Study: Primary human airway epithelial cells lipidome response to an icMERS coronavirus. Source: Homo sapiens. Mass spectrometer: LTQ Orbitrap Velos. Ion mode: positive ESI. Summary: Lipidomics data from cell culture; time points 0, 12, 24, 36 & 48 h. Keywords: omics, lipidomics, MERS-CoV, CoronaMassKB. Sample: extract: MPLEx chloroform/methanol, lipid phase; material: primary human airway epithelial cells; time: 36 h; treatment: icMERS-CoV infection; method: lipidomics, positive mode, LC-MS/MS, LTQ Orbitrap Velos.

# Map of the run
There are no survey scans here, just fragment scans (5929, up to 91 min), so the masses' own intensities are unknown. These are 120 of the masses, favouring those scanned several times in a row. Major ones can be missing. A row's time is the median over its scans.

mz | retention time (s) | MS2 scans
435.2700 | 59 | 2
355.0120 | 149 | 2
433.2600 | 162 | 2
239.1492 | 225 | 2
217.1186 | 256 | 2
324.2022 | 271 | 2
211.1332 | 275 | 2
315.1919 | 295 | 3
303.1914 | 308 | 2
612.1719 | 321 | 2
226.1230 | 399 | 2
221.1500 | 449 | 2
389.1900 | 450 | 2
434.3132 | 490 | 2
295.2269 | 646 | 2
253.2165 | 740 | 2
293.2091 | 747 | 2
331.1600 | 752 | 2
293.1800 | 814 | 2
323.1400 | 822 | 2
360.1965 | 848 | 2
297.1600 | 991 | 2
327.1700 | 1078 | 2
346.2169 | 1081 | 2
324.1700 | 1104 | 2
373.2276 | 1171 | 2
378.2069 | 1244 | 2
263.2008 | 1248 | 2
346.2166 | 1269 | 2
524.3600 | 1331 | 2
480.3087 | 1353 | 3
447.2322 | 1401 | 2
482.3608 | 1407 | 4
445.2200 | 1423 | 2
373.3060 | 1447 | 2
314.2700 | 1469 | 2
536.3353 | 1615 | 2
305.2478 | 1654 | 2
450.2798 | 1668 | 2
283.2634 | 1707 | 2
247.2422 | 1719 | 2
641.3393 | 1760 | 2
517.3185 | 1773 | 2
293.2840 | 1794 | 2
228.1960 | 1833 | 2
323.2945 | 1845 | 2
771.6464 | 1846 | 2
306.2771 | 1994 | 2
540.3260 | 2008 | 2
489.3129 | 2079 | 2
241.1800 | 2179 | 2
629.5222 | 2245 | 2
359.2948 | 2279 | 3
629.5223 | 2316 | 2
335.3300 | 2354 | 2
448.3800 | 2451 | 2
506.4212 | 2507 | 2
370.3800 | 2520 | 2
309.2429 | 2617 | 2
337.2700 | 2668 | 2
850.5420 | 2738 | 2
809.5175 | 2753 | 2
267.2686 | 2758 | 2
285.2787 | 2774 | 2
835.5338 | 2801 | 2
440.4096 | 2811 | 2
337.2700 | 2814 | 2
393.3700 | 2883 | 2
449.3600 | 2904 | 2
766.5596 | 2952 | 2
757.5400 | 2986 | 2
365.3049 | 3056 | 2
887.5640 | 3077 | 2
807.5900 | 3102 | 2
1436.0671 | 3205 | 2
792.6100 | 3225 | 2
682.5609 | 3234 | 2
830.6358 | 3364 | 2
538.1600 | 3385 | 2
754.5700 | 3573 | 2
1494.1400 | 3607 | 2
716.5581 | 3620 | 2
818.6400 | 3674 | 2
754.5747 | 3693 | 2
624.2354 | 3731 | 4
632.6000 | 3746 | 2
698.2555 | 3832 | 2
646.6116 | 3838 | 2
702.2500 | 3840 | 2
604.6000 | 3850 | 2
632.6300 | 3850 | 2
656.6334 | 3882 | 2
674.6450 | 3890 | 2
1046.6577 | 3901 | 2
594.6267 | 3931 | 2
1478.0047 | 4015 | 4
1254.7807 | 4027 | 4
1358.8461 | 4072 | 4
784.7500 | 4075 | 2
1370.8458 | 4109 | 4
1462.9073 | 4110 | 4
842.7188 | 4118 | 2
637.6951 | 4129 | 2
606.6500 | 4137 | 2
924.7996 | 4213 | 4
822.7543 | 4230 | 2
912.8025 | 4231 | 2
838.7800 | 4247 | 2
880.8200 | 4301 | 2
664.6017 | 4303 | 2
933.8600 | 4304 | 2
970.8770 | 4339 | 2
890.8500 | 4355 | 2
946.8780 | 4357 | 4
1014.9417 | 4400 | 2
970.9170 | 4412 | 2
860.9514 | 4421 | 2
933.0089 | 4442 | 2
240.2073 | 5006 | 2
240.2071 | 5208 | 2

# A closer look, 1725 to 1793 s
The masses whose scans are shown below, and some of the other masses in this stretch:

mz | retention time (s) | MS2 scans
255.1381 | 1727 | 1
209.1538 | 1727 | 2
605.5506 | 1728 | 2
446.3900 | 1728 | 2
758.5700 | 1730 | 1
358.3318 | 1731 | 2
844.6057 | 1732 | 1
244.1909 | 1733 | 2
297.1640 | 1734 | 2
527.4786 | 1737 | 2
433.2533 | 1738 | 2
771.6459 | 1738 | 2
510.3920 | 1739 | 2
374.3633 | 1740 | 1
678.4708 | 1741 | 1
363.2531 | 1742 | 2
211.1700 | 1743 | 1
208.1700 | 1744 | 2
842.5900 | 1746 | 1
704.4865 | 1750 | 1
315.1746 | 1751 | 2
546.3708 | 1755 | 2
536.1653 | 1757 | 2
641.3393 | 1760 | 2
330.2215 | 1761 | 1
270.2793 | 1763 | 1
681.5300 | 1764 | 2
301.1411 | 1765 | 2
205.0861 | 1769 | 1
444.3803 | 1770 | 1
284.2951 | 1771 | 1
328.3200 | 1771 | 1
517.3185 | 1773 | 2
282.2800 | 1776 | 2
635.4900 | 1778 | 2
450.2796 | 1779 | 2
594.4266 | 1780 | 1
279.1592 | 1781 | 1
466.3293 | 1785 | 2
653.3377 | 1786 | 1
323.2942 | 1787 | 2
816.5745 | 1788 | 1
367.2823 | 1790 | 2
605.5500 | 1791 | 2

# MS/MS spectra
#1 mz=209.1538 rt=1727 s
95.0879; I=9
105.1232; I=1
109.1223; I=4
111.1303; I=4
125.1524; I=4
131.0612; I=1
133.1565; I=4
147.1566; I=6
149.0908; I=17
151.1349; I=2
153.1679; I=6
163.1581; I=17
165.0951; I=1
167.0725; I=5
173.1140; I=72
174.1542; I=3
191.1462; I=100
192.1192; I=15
Ion formula C13H21O2+; adduct and structure open. This scan alone may not settle the call. Much of the strong signal is not assigned to this ion.

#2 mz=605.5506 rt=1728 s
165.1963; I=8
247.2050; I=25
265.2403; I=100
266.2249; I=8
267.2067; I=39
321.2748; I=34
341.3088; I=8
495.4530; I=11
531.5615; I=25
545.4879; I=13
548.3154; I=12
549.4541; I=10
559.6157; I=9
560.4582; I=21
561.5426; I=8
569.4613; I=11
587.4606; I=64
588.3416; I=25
Ion formula C39H73O4+; adduct and structure open. This scan alone may not settle the call.

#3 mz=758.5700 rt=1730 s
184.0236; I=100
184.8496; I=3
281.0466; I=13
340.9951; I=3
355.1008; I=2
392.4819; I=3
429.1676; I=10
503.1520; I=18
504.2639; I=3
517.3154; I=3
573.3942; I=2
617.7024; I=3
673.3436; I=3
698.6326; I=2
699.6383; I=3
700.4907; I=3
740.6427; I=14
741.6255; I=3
A weak lead: PC 34:2, C42H80NO8P, [M+H]+.
Assigned peaks: m/z 184.0236 C7H6NO5+

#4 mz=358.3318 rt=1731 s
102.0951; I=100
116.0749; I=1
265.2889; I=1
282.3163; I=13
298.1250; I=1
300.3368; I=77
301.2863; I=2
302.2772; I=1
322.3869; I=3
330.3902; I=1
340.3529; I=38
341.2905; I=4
Ion formula probably C21H44NO3+. Much of the strong signal is not assigned to this ion.

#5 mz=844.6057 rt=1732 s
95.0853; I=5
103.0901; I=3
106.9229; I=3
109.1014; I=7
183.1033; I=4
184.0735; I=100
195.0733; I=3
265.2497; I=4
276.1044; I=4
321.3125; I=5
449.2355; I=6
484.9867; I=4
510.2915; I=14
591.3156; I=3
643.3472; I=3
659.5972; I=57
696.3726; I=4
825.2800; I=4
[M+H]+ of PS 40:2, C46H86NO10P (rule-based lipid annotation).
Assigned peaks: m/z 95.0853 C7H11+; m/z 109.1014 C8H13+; m/z 659.5972 C43H79O4+ (loss of C3H8NO6P)

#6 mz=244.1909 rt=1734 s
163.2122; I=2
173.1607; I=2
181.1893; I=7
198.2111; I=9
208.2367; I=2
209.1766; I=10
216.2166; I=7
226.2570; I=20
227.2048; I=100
Ion formula C13H26NO3+; adduct and structure open. This scan alone may not settle the call. Much of the strong signal is not assigned to this ion.

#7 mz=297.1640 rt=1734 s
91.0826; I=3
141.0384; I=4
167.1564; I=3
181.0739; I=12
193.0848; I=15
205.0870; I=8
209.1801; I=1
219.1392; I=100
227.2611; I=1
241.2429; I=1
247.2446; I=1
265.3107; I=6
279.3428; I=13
Ion formula C23H21+; adduct and structure open. This scan alone may not settle the call. Much of the strong signal is not assigned to this ion.

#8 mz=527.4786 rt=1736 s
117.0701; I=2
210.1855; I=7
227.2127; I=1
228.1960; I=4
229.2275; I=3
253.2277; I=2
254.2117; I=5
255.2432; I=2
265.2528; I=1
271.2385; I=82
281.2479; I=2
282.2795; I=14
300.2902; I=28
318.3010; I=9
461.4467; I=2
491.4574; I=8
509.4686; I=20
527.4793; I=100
Ion C31H63N2O4+, likely [M+H]+ of C31H62N2O4; structure open.
Assigned peaks: m/z 210.1855 C13H24NO+; m/z 228.1960 C13H26NO2+; m/z 229.2275 C13H29N2O+; m/z 254.2117 C15H28NO2+; m/z 271.2385 C15H31N2O2+; m/z 282.2795 C18H36NO+; m/z 300.2902 C18H38NO2+; m/z 318.3010 C18H40NO3+; m/z 491.4574 C31H59N2O2+ (loss of 2 H2O); m/z 509.4686 C31H61N2O3+ (loss of H2O); m/z 527.4793 C31H63N2O4+ precursor

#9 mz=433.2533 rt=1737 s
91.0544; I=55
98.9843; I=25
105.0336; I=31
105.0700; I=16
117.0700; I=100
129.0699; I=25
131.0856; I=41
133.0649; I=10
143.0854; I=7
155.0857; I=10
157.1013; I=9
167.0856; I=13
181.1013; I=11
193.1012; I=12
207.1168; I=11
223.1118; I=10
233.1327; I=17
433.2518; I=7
Fragments with one fitting formula: 157.1013 C12H13+, 155.0857 C12H11+, 143.0854 C11H11+, 131.0856 C10H11+, 129.0699 C10H9+, 117.0700 C9H9+, 105.0700 C8H9+, 91.0544 C7H7+. Tentative formulas, best first: C20H37N2O8+, score 0.15. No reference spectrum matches. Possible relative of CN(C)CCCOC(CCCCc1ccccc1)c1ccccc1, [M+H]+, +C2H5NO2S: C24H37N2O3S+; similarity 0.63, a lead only.

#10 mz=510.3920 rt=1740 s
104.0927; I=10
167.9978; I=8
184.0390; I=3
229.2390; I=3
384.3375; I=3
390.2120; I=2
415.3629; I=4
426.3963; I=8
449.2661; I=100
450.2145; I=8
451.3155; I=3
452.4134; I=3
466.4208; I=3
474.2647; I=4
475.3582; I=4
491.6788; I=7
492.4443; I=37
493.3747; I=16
Ion formula probably C26H57NO6P+. Much of the strong signal is not assigned to this ion.

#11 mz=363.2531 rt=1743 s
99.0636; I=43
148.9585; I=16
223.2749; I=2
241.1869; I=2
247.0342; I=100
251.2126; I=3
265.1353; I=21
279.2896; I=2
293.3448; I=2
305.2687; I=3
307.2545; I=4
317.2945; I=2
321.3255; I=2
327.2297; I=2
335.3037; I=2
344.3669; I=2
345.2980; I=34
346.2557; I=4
Ion formula C22H35O4+; adduct and structure open. This scan alone may not settle the call. Much of the strong signal is not assigned to this ion.

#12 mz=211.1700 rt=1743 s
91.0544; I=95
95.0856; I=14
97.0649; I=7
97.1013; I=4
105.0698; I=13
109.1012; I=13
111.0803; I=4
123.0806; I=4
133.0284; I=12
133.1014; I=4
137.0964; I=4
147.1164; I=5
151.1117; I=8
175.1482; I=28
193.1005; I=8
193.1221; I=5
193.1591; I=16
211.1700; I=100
Ion C13H23O2+, likely [M+H]+ of C13H22O2; structure open.
Assigned peaks: m/z 91.0544 C7H7+; m/z 95.0856 C7H11+ (loss of C6H12O2); m/z 97.0649 C6H9O+ (loss of C7H14O); m/z 97.1013 C7H13+ (loss of C6H10O2); m/z 105.0698 C8H9+; m/z 109.1012 C8H13+ (loss of C5H10O2); m/z 111.0803 C7H11O+ (loss of C6H12O); m/z 123.0806 C8H11O+ (loss of C5H12O); m/z 137.0964 C9H13O+ (loss of C4H10O); m/z 147.1164 C11H15+; m/z 151.1117 C10H15O+ (loss of C3H8O); m/z 175.1482 C13H19+ (loss of 2 H2O); m/z 193.1591 C13H21O+ (loss of H2O); m/z 211.1700 C13H23O2+ precursor

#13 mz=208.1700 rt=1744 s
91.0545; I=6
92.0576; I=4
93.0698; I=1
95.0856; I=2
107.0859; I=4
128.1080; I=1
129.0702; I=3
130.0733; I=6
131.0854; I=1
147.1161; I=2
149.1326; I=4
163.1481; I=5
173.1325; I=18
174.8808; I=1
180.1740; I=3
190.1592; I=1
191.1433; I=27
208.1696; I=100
Ion formula C13H22NO+; adduct and structure open.
Assigned peaks: m/z 91.0545 C7H7+ (loss of C6H15NO); m/z 95.0856 C7H11+ (loss of C6H11NO); m/z 107.0859 C8H11+ (loss of C5H11NO); m/z 128.1080 C7H14NO+ (loss of C6H8); m/z 147.1161 C11H15+ (loss of C2H7NO); m/z 149.1326 C11H17+ (loss of C2H5NO); m/z 163.1481 C12H19+ (loss of CH3NO); m/z 173.1325 C13H17+ (loss of H2O + NH3); m/z 180.1740 C12H22N+ (loss of CO); m/z 191.1433 C13H19O+ (loss of NH3); m/z 208.1696 C13H22NO+ precursor

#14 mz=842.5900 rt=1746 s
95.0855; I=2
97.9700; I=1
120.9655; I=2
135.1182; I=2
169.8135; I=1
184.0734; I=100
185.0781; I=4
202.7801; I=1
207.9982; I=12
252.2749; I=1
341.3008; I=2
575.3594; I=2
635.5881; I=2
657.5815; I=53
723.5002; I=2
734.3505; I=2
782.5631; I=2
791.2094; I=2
PS 40:3, C46H84NO10P, [M+H]+; phosphatidylserine by its class-specific fragments.
Assigned peaks: m/z 657.5815 C43H77O4+ (loss of C3H8NO6P)

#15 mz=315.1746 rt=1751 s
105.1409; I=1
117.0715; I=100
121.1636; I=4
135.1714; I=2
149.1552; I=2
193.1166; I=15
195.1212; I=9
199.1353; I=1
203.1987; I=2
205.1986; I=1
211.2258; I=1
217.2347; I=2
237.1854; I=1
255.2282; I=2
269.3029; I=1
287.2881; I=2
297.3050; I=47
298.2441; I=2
Ion formula probably C23H23O+. This scan alone may not settle the call. Much of the strong signal is not assigned to this ion.

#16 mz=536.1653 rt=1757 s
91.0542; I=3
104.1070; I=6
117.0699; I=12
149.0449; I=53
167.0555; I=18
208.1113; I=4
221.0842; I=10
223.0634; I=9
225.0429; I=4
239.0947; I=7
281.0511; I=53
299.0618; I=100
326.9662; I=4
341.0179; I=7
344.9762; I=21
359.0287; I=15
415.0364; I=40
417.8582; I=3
Fragments with one fitting formula: 117.0699 C9H9+, 104.1070 C5H14NO+. No confident formula. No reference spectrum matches.

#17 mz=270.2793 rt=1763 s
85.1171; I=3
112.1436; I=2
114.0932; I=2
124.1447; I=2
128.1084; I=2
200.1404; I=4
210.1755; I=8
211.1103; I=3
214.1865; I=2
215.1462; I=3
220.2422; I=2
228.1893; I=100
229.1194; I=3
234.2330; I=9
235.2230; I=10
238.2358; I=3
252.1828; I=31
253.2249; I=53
Ion formula probably C17H36NO+. Much of the strong signal is not assigned to this ion.

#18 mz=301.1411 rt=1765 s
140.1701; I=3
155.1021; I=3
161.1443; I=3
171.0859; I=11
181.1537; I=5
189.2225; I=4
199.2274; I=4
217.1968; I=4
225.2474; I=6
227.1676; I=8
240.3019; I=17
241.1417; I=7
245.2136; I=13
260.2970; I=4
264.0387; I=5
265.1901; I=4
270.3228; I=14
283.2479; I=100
Ion formula C16H22NaO4+; adduct and structure open. Another ion of the same compound would help confirm this.

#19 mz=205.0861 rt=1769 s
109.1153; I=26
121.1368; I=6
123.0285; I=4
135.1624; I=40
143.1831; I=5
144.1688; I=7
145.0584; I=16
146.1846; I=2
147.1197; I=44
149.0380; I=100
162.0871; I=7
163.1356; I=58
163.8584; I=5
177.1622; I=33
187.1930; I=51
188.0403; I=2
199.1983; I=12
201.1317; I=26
Ion formula probably C12H13O3+. Much of the strong signal is not assigned to this ion.

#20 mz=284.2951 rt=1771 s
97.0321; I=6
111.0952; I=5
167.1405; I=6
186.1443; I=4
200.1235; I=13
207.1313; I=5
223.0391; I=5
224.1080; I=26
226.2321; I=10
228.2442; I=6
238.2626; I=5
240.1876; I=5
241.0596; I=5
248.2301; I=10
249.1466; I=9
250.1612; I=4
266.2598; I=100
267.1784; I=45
Ion formula C18H38NO+; adduct and structure open.

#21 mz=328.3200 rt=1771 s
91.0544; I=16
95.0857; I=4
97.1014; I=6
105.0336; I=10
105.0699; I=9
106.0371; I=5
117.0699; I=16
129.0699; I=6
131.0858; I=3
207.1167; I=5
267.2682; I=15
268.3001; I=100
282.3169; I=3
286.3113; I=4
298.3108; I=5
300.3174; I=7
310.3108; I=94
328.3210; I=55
Ion C20H42NO2+, likely [M+H]+ of C20H41NO2; structure open.
Structure candidates for C20H41NO2 [M+H]+, most likely first: N-[(2S,3R)-3-hydroxyoctadecan-2-yl]acetamide, CCCCCCCCCCCCCCCC(O)C(C)NC(C)=O, p=0.10; N-(18-hydroxyoctadecyl)acetamide, CC(=O)NCCCCCCCCCCCCCCCCCCO, p=0.07; NAE 18:0, CCCCCCCCCCCCCCCCCC(=O)NCCO, p=0.04; something else, p=0.79
Assigned peaks: m/z 91.0544 C7H7+; m/z 97.1014 C7H13+; m/z 105.0699 C8H9+; m/z 267.2682 C18H35O+ (loss of C2H7NO); m/z 268.3001 C18H38N+ (loss of C2H4O2); m/z 298.3108 C19H40NO+ (loss of CH2O); m/z 310.3108 C20H40NO+ (loss of H2O); m/z 328.3210 C20H42NO2+ precursor

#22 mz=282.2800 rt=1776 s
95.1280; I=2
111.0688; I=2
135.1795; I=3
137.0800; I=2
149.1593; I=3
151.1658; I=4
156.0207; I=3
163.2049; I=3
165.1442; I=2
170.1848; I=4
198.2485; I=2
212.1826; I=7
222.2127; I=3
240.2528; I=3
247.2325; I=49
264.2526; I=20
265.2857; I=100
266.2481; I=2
Ion formula C18H36NO+; adduct and structure open. This scan alone may not settle the call. Much of the strong signal is not assigned to this ion.

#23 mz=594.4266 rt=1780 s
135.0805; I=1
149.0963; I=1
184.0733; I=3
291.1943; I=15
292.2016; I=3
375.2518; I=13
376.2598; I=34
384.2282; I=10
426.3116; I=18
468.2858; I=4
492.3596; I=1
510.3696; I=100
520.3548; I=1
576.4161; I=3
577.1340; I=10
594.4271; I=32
Tentative formulas, best first: C34H61NO5P+, score 0.35. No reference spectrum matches.

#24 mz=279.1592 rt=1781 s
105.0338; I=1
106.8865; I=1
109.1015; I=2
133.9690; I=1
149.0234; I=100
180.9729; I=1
Tentatively Dibutyl phthalate, CCCCOC(=O)c1ccccc1C(=O)OCCCC or a related isomer (C16H22O4, [M+H]+). Likely class: Benzene and substituted derivatives.
Assigned peaks: m/z 149.0234 C8H5O3+ (loss of C8H18O)

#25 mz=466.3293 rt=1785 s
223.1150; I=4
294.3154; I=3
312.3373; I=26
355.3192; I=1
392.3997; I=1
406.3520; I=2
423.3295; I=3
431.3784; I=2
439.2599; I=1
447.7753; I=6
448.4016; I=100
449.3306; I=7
Ion formula C23H49NO6P+; adduct and structure open. This scan alone may not settle the call. Much of the strong signal is not assigned to this ion.

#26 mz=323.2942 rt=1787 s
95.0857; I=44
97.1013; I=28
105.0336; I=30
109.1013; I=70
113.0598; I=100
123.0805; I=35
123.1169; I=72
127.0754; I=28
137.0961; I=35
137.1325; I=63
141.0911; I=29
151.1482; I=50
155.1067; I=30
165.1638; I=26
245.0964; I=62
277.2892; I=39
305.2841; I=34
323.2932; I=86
Ion C21H39O2+, likely [M+H]+ of C21H38O2; structure open.
Assigned peaks: m/z 95.0857 C7H11+; m/z 97.1013 C7H13+; m/z 109.1013 C8H13+; m/z 113.0598 C6H9O2+; m/z 123.0805 C8H11O+; m/z 123.1169 C9H15+; m/z 127.0754 C7H11O2+ (loss of C14H28); m/z 137.0961 C9H13O+ (loss of C12H26O); m/z 137.1325 C10H17+ (loss of C11H22O2); m/z 141.0911 C8H13O2+ (loss of C13H26); m/z 151.1482 C11H19+ (loss of C10H20O2); m/z 155.1067 C9H15O2+ (loss of C12H24); m/z 165.1638 C12H21+ (loss of C9H18O2); m/z 277.2892 C20H37+ (loss of CH2O2); m/z 305.2841 C21H37O+ (loss of H2O); m/z 323.2932 C21H39O2+ precursor

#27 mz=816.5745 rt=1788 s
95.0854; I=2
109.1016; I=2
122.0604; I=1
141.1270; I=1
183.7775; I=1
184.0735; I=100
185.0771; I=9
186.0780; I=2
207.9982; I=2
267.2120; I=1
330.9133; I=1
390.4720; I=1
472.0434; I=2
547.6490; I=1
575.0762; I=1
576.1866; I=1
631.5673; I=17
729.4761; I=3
Lipid PS 38:2 (C44H82NO10P, [M+H]+); chains and positions are not fixed.
Assigned peaks: m/z 184.0735 C5H15NO4P+; m/z 631.5673 C41H75O4+ (loss of C3H8NO6P)

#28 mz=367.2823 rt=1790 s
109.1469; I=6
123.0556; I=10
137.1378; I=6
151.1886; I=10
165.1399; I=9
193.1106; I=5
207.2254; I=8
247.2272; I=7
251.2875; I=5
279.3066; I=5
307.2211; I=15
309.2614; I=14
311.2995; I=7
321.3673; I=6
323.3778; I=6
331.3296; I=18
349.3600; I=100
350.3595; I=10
Ion formula C22H39O4+; adduct and structure open. This scan alone may not settle the call. Much of the strong signal is not assigned to this ion.

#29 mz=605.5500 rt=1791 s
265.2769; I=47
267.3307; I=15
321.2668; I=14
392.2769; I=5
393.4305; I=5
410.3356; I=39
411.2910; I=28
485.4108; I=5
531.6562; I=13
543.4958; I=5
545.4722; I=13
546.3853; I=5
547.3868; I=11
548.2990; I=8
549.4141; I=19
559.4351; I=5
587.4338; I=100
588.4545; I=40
Ion formula C39H73O4+; adduct and structure open. This scan alone may not settle the call.

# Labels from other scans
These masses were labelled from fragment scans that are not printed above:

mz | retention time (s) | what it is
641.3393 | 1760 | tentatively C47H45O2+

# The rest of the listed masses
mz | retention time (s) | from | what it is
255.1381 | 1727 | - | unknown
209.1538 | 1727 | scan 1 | probably C13H21O2+ (the spectrum may be mixed)
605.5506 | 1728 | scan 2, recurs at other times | probably C39H73O4+ (perhaps background, or a peak's tail)
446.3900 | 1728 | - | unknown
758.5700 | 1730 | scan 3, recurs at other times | tentatively PC 34:2, C42H80NO8P [M+H]+ (perhaps background, or a peak's tail)
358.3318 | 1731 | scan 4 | tentatively C21H44NO3+ (the spectrum may be mixed)
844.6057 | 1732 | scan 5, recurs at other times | PS 40:2, C46H86NO10P [M+H]+ (perhaps background, or a peak's tail)
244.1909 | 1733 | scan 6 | probably C13H26NO3+ (the spectrum may be mixed)
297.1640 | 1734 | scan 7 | probably C23H21+ (the spectrum may be mixed)
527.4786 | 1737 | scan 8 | probably C31H62N2O4 [M+H]+
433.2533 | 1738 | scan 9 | unknown
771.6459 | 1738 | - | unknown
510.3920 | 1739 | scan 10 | tentatively C26H57NO6P+ (the spectrum may be mixed)
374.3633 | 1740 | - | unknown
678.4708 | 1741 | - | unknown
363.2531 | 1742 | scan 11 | probably C22H35O4+ (the spectrum may be mixed)
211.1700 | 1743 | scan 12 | probably C13H22O2 [M+H]+
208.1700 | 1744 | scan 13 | C13H22NO+
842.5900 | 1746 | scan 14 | PS 40:3, C46H84NO10P [M+H]+
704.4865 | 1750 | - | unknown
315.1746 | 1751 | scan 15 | tentatively C23H23O+ (the spectrum may be mixed)
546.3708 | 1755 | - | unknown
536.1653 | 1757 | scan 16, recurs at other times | unknown (perhaps background, or a peak's tail)
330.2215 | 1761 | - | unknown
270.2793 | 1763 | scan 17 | tentatively C17H36NO+ (the spectrum may be mixed)
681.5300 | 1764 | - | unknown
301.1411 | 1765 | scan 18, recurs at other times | probably C16H22NaO4+ (perhaps background, or a peak's tail)
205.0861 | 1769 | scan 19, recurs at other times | tentatively C12H13O3+ (the spectrum may be mixed) (perhaps background, or a peak's tail)
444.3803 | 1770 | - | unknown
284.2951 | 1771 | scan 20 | C18H38NO+
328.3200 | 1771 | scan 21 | probably C20H41NO2 [M+H]+
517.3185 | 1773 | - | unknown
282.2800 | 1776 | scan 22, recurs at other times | probably C18H36NO+ (the spectrum may be mixed) (perhaps background, or a peak's tail)
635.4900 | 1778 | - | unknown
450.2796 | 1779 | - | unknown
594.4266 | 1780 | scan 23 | unknown
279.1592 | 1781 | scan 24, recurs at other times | tentatively Dibutyl phthalate or an isomer, C16H22O4 [M+H]+, usually a lab contaminant (perhaps background, or a peak's tail)
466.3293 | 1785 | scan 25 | probably C23H49NO6P+ (the spectrum may be mixed)
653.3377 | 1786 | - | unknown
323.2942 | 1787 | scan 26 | probably C21H38O2 [M+H]+
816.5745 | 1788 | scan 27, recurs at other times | PS 38:2, C44H82NO10P [M+H]+ (perhaps background, or a peak's tail)
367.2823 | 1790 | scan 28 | probably C22H39O4+ (the spectrum may be mixed)
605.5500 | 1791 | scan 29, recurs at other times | probably C39H73O4+ (perhaps background, or a peak's tail)